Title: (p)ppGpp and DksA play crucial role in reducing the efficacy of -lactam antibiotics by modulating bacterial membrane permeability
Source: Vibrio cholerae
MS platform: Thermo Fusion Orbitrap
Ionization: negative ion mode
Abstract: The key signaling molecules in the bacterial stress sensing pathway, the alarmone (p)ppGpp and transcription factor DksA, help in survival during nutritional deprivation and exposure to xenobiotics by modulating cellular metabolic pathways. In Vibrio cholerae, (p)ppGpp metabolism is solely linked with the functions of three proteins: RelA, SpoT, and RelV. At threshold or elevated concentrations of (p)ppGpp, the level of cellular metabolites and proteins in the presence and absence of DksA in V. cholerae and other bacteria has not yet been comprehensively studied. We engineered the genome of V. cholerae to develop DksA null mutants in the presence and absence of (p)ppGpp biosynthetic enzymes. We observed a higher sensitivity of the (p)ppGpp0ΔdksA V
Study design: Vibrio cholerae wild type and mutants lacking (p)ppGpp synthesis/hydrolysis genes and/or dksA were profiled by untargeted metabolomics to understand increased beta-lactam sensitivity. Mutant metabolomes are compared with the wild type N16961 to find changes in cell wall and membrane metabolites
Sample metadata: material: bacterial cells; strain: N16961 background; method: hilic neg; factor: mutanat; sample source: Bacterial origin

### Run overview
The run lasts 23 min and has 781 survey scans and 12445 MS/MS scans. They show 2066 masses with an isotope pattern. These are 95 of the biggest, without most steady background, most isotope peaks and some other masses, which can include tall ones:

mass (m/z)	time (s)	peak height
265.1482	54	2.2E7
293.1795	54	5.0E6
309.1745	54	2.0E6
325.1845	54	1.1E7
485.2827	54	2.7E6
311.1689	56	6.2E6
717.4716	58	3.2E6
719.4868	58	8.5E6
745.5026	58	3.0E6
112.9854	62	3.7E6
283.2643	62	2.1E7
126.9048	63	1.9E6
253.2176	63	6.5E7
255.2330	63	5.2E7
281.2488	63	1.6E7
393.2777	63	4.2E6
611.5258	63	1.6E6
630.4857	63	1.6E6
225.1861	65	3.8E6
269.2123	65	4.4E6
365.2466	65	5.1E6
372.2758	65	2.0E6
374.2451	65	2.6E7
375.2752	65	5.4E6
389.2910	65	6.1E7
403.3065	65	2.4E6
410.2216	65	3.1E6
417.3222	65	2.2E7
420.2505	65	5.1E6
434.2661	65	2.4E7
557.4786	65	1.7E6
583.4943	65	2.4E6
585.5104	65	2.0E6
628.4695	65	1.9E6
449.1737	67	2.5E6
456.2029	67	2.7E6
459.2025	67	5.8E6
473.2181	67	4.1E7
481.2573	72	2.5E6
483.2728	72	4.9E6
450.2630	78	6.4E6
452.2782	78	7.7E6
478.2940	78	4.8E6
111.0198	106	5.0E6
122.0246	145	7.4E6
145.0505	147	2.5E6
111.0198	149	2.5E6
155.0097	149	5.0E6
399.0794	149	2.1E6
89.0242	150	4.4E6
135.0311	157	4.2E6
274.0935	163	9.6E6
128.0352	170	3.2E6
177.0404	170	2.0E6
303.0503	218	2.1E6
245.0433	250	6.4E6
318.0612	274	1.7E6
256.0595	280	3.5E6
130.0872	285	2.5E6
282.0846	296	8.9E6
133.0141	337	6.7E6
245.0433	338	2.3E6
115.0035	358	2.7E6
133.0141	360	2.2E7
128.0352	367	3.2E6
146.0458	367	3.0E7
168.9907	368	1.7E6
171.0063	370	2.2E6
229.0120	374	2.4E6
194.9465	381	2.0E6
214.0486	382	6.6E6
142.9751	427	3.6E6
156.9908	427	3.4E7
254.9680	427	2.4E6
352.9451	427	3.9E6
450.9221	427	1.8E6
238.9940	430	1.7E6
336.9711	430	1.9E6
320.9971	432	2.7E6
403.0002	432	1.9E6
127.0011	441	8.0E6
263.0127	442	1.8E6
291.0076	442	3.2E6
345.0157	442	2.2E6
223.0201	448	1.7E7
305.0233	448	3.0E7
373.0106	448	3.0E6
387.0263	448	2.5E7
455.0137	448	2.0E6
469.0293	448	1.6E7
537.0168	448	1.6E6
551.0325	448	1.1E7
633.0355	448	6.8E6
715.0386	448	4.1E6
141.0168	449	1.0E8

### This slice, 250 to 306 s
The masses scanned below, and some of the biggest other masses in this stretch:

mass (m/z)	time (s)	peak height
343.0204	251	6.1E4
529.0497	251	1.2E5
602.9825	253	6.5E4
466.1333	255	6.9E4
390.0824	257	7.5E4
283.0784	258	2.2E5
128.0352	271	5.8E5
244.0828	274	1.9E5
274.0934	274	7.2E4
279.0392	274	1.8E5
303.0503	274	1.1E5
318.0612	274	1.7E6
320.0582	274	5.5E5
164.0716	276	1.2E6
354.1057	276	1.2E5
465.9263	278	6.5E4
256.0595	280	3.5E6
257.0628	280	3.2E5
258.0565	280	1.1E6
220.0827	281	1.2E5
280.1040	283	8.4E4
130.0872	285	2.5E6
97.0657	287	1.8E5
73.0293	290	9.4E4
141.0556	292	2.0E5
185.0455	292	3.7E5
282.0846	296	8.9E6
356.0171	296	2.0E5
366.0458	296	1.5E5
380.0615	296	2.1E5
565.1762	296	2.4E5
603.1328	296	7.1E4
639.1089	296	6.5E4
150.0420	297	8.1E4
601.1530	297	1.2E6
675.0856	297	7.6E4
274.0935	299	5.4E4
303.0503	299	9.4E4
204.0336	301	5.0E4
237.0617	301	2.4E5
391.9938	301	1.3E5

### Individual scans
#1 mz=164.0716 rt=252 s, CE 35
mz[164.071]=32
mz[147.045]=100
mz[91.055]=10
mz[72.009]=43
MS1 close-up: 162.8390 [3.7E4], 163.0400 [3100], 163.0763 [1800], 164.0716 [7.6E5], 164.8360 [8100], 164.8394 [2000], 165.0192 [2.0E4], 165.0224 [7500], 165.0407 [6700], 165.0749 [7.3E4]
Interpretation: [M-H]- of C9H11NO2: Phenylalanine, NC(Cc1ccccc1)C(=O)O. Likely class: Carboxylic acids and derivatives.
Possible structures for C9H11NO2 [M-H]- (probability): 0.97 Phenylalanine, NC(Cc1ccccc1)C(=O)O; 0.03 something else
Fragment ions: 164.071: precursor; 147.045: C9H7O2-; 91.055: C7H7- from *Cc1ccccc1; 72.009: C2H2NO2-

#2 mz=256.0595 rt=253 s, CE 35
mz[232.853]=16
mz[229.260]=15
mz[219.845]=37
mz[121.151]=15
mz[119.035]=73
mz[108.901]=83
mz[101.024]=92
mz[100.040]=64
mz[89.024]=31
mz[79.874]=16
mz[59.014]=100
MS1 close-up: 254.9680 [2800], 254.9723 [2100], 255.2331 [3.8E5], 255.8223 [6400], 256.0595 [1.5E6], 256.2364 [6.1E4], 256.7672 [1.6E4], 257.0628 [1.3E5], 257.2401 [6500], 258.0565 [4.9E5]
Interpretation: C8H15ClNO6-; most likely C8H15NO6 as [M+Cl]-. No structure assigned. Likely class: Organooxygen compounds.
Fragment ions: 119.035: C4H7O4-; 101.024: C4H5O3-; 100.040: C4H6NO2-; 89.024: C3H5O3-; 59.014: C2H3O2-

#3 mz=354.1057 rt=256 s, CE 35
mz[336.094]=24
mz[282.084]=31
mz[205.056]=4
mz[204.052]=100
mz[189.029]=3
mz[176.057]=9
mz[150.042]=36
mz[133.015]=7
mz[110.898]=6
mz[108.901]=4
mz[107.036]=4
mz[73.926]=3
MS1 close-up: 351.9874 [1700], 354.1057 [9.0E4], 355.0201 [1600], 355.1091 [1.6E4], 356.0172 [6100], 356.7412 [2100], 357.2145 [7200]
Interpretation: C13H16N5O7-; most likely C13H17N5O7 as [M-H]-. No structure assigned. Likely class: Purine nucleosides.
Possible structures for C13H17N5O7 [M-H]- (probability): 0.12 CC1(O)Nc2nc3c(ncn3C3OC(CO)C(O)C3O)c(=O)n2C1O; 0.06 CC(=O)C(O)Nc1nc2c(ncn2C2OC(CO)C(O)C2O)c(=O)[nH]1 (in silico); 0.03 CC1(O)C(O)Nc2nc3c(ncn3C3OC(CO)C(O)C3O)c(=O)n21; 0.79 something else
Fragment ions: 336.094: C13H14N5O6-; 282.084: C10H12N5O5-; 204.052: C8H6N5O2-; 176.057: C7H6N5O-; 150.042: C5H4N5O-

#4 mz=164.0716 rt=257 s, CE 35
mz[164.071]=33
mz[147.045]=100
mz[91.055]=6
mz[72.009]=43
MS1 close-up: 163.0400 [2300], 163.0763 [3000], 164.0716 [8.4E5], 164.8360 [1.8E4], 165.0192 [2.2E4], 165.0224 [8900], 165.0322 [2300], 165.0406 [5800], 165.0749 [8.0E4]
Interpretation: [M-H]- of C9H11NO2: Phenylalanine, NC(Cc1ccccc1)C(=O)O. Likely class: Carboxylic acids and derivatives.
Possible structures for C9H11NO2 [M-H]- (probability): 0.97 Phenylalanine, NC(Cc1ccccc1)C(=O)O; 0.03 something else
Fragment ions: 164.071: precursor; 147.045: C9H7O2-; 91.055: C7H7- from *Cc1ccccc1; 72.009: C2H2NO2-

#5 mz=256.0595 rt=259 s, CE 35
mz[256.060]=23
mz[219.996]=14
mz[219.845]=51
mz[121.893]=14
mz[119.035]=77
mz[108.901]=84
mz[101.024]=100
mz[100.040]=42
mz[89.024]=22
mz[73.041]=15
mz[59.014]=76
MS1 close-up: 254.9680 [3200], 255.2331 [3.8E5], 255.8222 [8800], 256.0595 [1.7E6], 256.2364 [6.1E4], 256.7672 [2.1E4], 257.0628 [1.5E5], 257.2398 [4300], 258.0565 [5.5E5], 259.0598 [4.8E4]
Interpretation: C8H15ClNO6-; most likely C8H15NO6 as [M+Cl]-. No structure assigned. Likely class: Organooxygen compounds.
Fragment ions: 256.060: precursor; 119.035: C4H7O4-; 101.024: C4H5O3-; 100.040: C4H6NO2-; 89.024: C3H5O3-; 59.014: C2H3O2-

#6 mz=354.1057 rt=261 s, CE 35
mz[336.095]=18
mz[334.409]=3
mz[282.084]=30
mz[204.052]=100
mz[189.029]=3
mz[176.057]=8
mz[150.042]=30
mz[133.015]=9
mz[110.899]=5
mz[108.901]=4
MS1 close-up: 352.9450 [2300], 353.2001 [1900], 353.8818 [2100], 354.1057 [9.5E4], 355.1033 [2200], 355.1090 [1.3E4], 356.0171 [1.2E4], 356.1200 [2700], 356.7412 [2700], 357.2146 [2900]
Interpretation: C13H16N5O7-; most likely C13H17N5O7 as [M-H]-. No structure assigned. Likely class: Purine nucleosides.
Possible structures for C13H17N5O7 [M-H]- (probability): 0.12 CC1(O)Nc2nc3c(ncn3C3OC(CO)C(O)C3O)c(=O)n2C1O; 0.06 CC(=O)C(O)Nc1nc2c(ncn2C2OC(CO)C(O)C2O)c(=O)[nH]1 (in silico); 0.03 CC1(O)C(O)Nc2nc3c(ncn3C3OC(CO)C(O)C3O)c(=O)n21; 0.79 something else
Fragment ions: 336.095: C13H14N5O6-; 282.084: C10H12N5O5-; 204.052: C8H6N5O2-; 176.057: C7H6N5O-; 150.042: C5H4N5O-

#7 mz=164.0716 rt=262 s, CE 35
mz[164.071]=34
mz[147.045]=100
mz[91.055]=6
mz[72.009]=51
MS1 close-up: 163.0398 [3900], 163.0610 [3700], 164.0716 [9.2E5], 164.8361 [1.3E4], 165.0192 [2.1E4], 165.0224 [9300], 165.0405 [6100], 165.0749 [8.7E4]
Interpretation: [M-H]- of C9H11NO2: Phenylalanine, NC(Cc1ccccc1)C(=O)O. Likely class: Carboxylic acids and derivatives.
Possible structures for C9H11NO2 [M-H]- (probability): 0.97 Phenylalanine, NC(Cc1ccccc1)C(=O)O; 0.03 something else
Fragment ions: 164.071: precursor; 147.045: C9H7O2-; 91.055: C7H7- from *Cc1ccccc1; 72.009: C2H2NO2-

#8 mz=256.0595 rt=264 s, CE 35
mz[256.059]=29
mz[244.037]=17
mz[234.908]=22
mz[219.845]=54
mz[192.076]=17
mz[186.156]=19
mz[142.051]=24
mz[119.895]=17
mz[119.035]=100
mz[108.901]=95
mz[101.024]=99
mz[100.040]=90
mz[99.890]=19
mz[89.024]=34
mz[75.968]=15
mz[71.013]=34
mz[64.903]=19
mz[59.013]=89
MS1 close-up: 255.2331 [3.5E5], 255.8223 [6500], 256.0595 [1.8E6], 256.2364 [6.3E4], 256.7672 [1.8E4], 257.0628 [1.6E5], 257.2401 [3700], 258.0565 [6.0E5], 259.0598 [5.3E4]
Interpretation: C8H15ClNO6-; most likely C8H15NO6 as [M+Cl]-. No structure assigned. Likely class: Organooxygen compounds.
Fragment ions: 256.059: precursor; 142.051: C6H8NO3-; 119.035: C4H7O4-; 101.024: C4H5O3-; 100.040: C4H6NO2-; 89.024: C3H5O3-; 71.013: C3H3O2-; 59.013: C2H3O2-

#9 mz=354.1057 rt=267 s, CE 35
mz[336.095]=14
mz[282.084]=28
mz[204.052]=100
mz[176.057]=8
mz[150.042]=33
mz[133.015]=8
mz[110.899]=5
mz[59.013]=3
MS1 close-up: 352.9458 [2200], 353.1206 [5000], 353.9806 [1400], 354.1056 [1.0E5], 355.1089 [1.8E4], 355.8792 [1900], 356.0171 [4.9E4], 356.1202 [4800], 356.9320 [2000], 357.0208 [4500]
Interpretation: C13H16N5O7-; most likely C13H17N5O7 as [M-H]-. No structure assigned. Likely class: Purine nucleosides.
Possible structures for C13H17N5O7 [M-H]- (probability): 0.12 CC1(O)Nc2nc3c(ncn3C3OC(CO)C(O)C3O)c(=O)n2C1O; 0.06 CC(=O)C(O)Nc1nc2c(ncn2C2OC(CO)C(O)C2O)c(=O)[nH]1 (in silico); 0.03 CC1(O)C(O)Nc2nc3c(ncn3C3OC(CO)C(O)C3O)c(=O)n21; 0.79 something else
Fragment ions: 336.095: C13H14N5O6-; 282.084: C10H12N5O5-; 204.052: C8H6N5O2-; 176.057: C7H6N5O-; 150.042: C5H4N5O-

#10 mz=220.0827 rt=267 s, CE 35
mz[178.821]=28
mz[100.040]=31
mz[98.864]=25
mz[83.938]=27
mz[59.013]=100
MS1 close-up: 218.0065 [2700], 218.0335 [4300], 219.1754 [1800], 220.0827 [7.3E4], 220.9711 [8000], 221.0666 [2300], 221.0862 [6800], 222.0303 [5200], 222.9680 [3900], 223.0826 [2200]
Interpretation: This mass peaks at the same time as that of scan 2, and the two masses fit one molecule, C8H15NO6, as [M+Cl]- there and [M-H]- here. That would make the ion C8H14NO6-.
Possible structures for C8H15NO6 [M-H]- (probability): 0.26 N-acetylglucosamine, CC(=O)NC1C(O)OC(CO)C(O)C1O; 0.08 N-Acetyl-D-Mannosamine, CC(=O)NC(C=O)C(O)C(O)C(O)CO; 0.03 N-[(3,4,5,6-tetrahydroxyoxan-2-yl)methyl]acetamide, CC(=O)NCC1OC(O)C(O)C(O)C1O; 0.03 COC1OC(O)C(NC(C)=O)C(O)C1O; 0.60 something else
Fragment ions: 100.040: C4H6NO2-; 59.013: C2H3O2-

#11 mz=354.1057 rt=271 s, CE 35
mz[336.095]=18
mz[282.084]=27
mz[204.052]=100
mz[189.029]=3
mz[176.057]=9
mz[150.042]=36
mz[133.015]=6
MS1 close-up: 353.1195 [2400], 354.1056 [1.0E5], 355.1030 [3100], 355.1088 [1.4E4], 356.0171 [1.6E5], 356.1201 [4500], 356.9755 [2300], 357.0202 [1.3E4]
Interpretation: The ion is C13H16N5O7-. Likely class: Purine nucleosides.
Fragment ions: 336.095: C13H14N5O6-; 282.084: C10H12N5O5-; 204.052: C8H6N5O2-; 176.057: C7H6N5O-; 150.042: C5H4N5O-

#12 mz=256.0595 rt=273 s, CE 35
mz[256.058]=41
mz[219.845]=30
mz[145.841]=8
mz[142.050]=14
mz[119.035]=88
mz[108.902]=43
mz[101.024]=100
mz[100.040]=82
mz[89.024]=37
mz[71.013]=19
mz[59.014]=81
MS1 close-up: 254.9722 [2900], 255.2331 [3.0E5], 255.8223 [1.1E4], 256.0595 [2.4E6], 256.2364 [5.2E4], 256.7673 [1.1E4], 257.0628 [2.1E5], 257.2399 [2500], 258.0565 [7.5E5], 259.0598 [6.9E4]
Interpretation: [M+Cl]-, C8H15NO6, CC(O)=NC1C(O)OC(CO)C(O)C1O, N-acetylglucosamine [level 2] Could also be N-Acetyl-D-Mannosamine (CC(=O)NC(C=O)C(O)C(O)C(O)CO). (Organic oxygen compounds / Organooxygen compounds).
Fragment ions: 256.058: precursor; 119.035: C4H7O4-; 101.024: C4H5O3-; 100.040: C4H6NO2-; 89.024: C3H5O3-; 71.013: C3H3O2-; 59.014: C2H3O2-

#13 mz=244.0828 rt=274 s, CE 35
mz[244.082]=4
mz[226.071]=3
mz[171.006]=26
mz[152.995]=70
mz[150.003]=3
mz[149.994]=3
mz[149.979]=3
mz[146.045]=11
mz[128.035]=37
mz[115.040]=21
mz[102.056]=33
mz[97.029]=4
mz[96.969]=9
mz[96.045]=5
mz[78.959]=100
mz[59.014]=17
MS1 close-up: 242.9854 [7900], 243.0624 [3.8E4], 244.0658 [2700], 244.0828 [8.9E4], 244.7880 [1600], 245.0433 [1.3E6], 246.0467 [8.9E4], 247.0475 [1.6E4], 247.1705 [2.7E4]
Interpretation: The ion is C10H14NO6-. This scan alone may not settle the call. Some main peaks are unassigned, so the spectrum may be mixed.

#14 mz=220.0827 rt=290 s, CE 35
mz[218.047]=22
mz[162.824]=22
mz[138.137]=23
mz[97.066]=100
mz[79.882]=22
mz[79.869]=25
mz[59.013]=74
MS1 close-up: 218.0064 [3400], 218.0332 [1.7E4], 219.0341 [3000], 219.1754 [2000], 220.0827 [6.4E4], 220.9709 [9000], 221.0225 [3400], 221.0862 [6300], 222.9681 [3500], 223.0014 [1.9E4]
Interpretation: This mass peaks at the same time as that of scan 12, and together they fit one molecule, C8H15NO6, as [M+Cl]- there and [M-H]- here. That would make the ion C8H14NO6-.
Possible structures for C8H15NO6 [M-H]- (probability): 0.14 N-Acetyl-D-Mannosamine, CC(=O)NC(C=O)C(O)C(O)C(O)CO; 0.86 something else
Fragment ions: 97.066: C6H9O-; 59.013: C2H3O2-

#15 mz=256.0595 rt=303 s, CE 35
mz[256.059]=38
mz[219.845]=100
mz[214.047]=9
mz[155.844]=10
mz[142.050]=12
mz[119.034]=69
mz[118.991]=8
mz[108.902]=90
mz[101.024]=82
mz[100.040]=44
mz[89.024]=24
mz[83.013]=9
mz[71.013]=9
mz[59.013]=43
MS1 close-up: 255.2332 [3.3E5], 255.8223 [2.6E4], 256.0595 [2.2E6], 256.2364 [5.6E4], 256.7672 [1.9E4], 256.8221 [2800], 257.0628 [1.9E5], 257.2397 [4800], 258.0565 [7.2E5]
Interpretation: C8H15ClNO6-; most likely C8H15NO6 as [M+Cl]-. No structure assigned. Likely class: Organooxygen compounds.
Fragment ions: 256.059: precursor; 214.047: C6H13ClNO5-; 142.050: C6H8NO3-; 119.034: C4H7O4-; 101.024: C4H5O3-; 100.040: C4H6NO2-; 89.024: C3H5O3-; 83.013: C4H3O2-; 71.013: C3H3O2-; 59.013: C2H3O2-

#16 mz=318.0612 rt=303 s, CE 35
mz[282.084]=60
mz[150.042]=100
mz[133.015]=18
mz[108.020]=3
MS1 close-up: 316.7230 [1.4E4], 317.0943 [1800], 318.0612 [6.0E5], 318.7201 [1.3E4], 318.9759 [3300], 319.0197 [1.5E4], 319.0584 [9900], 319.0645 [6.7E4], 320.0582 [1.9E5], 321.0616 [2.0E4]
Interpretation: Likely Guanosine, Nc1nc2c(ncn2C2OC(CO)C(O)C2O)c(=O)[nH]1 (C10H13N5O5, [M+Cl]-). Likely class: Purine nucleosides.
Possible structures for C10H13N5O5 [M+Cl]- (probability): 0.87 Guanosine, Nc1nc2c(ncn2C2OC(CO)C(O)C2O)c(=O)[nH]1; 0.13 something else
Fragment ions: 282.084: C10H12N5O5-; 150.042: C5H4N5O- from *n1cnc2c(=O)[nH]c(N)nc21

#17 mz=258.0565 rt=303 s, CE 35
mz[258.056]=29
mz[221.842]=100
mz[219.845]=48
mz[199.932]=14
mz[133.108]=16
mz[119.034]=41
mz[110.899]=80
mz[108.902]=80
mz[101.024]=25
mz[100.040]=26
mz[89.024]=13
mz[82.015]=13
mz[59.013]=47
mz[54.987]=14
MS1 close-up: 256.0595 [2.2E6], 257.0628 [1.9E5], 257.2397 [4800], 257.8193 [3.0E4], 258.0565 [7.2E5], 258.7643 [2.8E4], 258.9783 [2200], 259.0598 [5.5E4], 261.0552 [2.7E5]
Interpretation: The ion is C8H15ClNO6-. The selected precursor is its M+2 isotope peak.

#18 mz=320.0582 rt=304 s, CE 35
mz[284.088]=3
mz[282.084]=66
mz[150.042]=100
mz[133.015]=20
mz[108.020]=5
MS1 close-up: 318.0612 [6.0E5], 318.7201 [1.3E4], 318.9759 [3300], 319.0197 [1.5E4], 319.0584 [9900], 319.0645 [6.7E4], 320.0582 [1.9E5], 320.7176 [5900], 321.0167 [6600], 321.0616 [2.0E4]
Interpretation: Likely Guanosine, Nc1nc2c(ncn2C2OC(CO)C(O)C2O)c(=O)[nH]1 (C10H13N5O5, [M+Cl]-). The selected precursor is its M+2 isotope peak.

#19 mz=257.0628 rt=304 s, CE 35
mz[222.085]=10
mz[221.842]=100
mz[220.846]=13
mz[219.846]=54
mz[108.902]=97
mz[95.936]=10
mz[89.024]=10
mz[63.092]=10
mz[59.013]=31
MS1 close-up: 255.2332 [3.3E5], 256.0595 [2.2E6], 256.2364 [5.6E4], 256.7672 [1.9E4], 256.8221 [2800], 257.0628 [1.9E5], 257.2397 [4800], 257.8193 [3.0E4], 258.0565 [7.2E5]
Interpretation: The ion is C8H15ClNO6-. The selected precursor is its M+1 isotope peak.

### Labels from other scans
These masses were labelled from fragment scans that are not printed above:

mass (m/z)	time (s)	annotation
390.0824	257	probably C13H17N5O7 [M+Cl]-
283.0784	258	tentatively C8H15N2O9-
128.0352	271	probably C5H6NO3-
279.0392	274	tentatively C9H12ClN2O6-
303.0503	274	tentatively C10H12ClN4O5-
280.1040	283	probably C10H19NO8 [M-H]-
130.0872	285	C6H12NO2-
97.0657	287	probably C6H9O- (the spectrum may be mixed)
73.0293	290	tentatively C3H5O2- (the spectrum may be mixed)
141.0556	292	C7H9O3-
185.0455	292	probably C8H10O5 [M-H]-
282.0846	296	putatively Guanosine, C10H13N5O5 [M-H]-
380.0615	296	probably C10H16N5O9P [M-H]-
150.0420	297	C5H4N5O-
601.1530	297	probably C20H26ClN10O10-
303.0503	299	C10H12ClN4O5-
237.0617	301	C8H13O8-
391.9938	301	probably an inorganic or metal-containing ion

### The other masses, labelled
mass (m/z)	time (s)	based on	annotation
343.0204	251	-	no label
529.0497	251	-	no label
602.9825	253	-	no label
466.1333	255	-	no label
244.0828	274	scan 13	probably C10H14NO6- (the spectrum may be mixed)
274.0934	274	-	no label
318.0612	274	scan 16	likely Guanosine, C10H13N5O5 [M+Cl]-
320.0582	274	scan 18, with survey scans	probably an isotope peak of 318.0612
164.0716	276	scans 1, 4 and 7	Phenylalanine, C9H11NO2 [M-H]-
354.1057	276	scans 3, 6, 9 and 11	probably C13H17N5O7 [M-H]-
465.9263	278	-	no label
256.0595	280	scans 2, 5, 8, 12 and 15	putatively N-acetylglucosamine or an isomer, C8H15NO6 [M+Cl]-
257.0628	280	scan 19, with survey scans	probably an isotope peak of 256.0595
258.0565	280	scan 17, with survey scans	probably an isotope peak of 256.0595
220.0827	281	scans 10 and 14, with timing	probably [M-H]- of the molecule that gives 256.0595 (putatively N-acetylglucosamine or an isomer)
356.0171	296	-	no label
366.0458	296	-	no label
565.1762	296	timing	probably [2M-H]- of the molecule that gives 282.0846 (putatively Guanosine)
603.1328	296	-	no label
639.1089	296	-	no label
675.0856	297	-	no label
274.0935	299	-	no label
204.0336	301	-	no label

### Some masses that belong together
- At 280 s, 2 masses probably come from one molecule, putatively N-acetylglucosamine or an isomer (C8H15NO6): 256.0595 [M+Cl]- and 220.0827 [M-H]-.
- At 296 s, 2 masses probably come from one molecule, putatively Guanosine (C10H13N5O5): 282.0846 [M-H]- and 565.1762 [2M-H]-.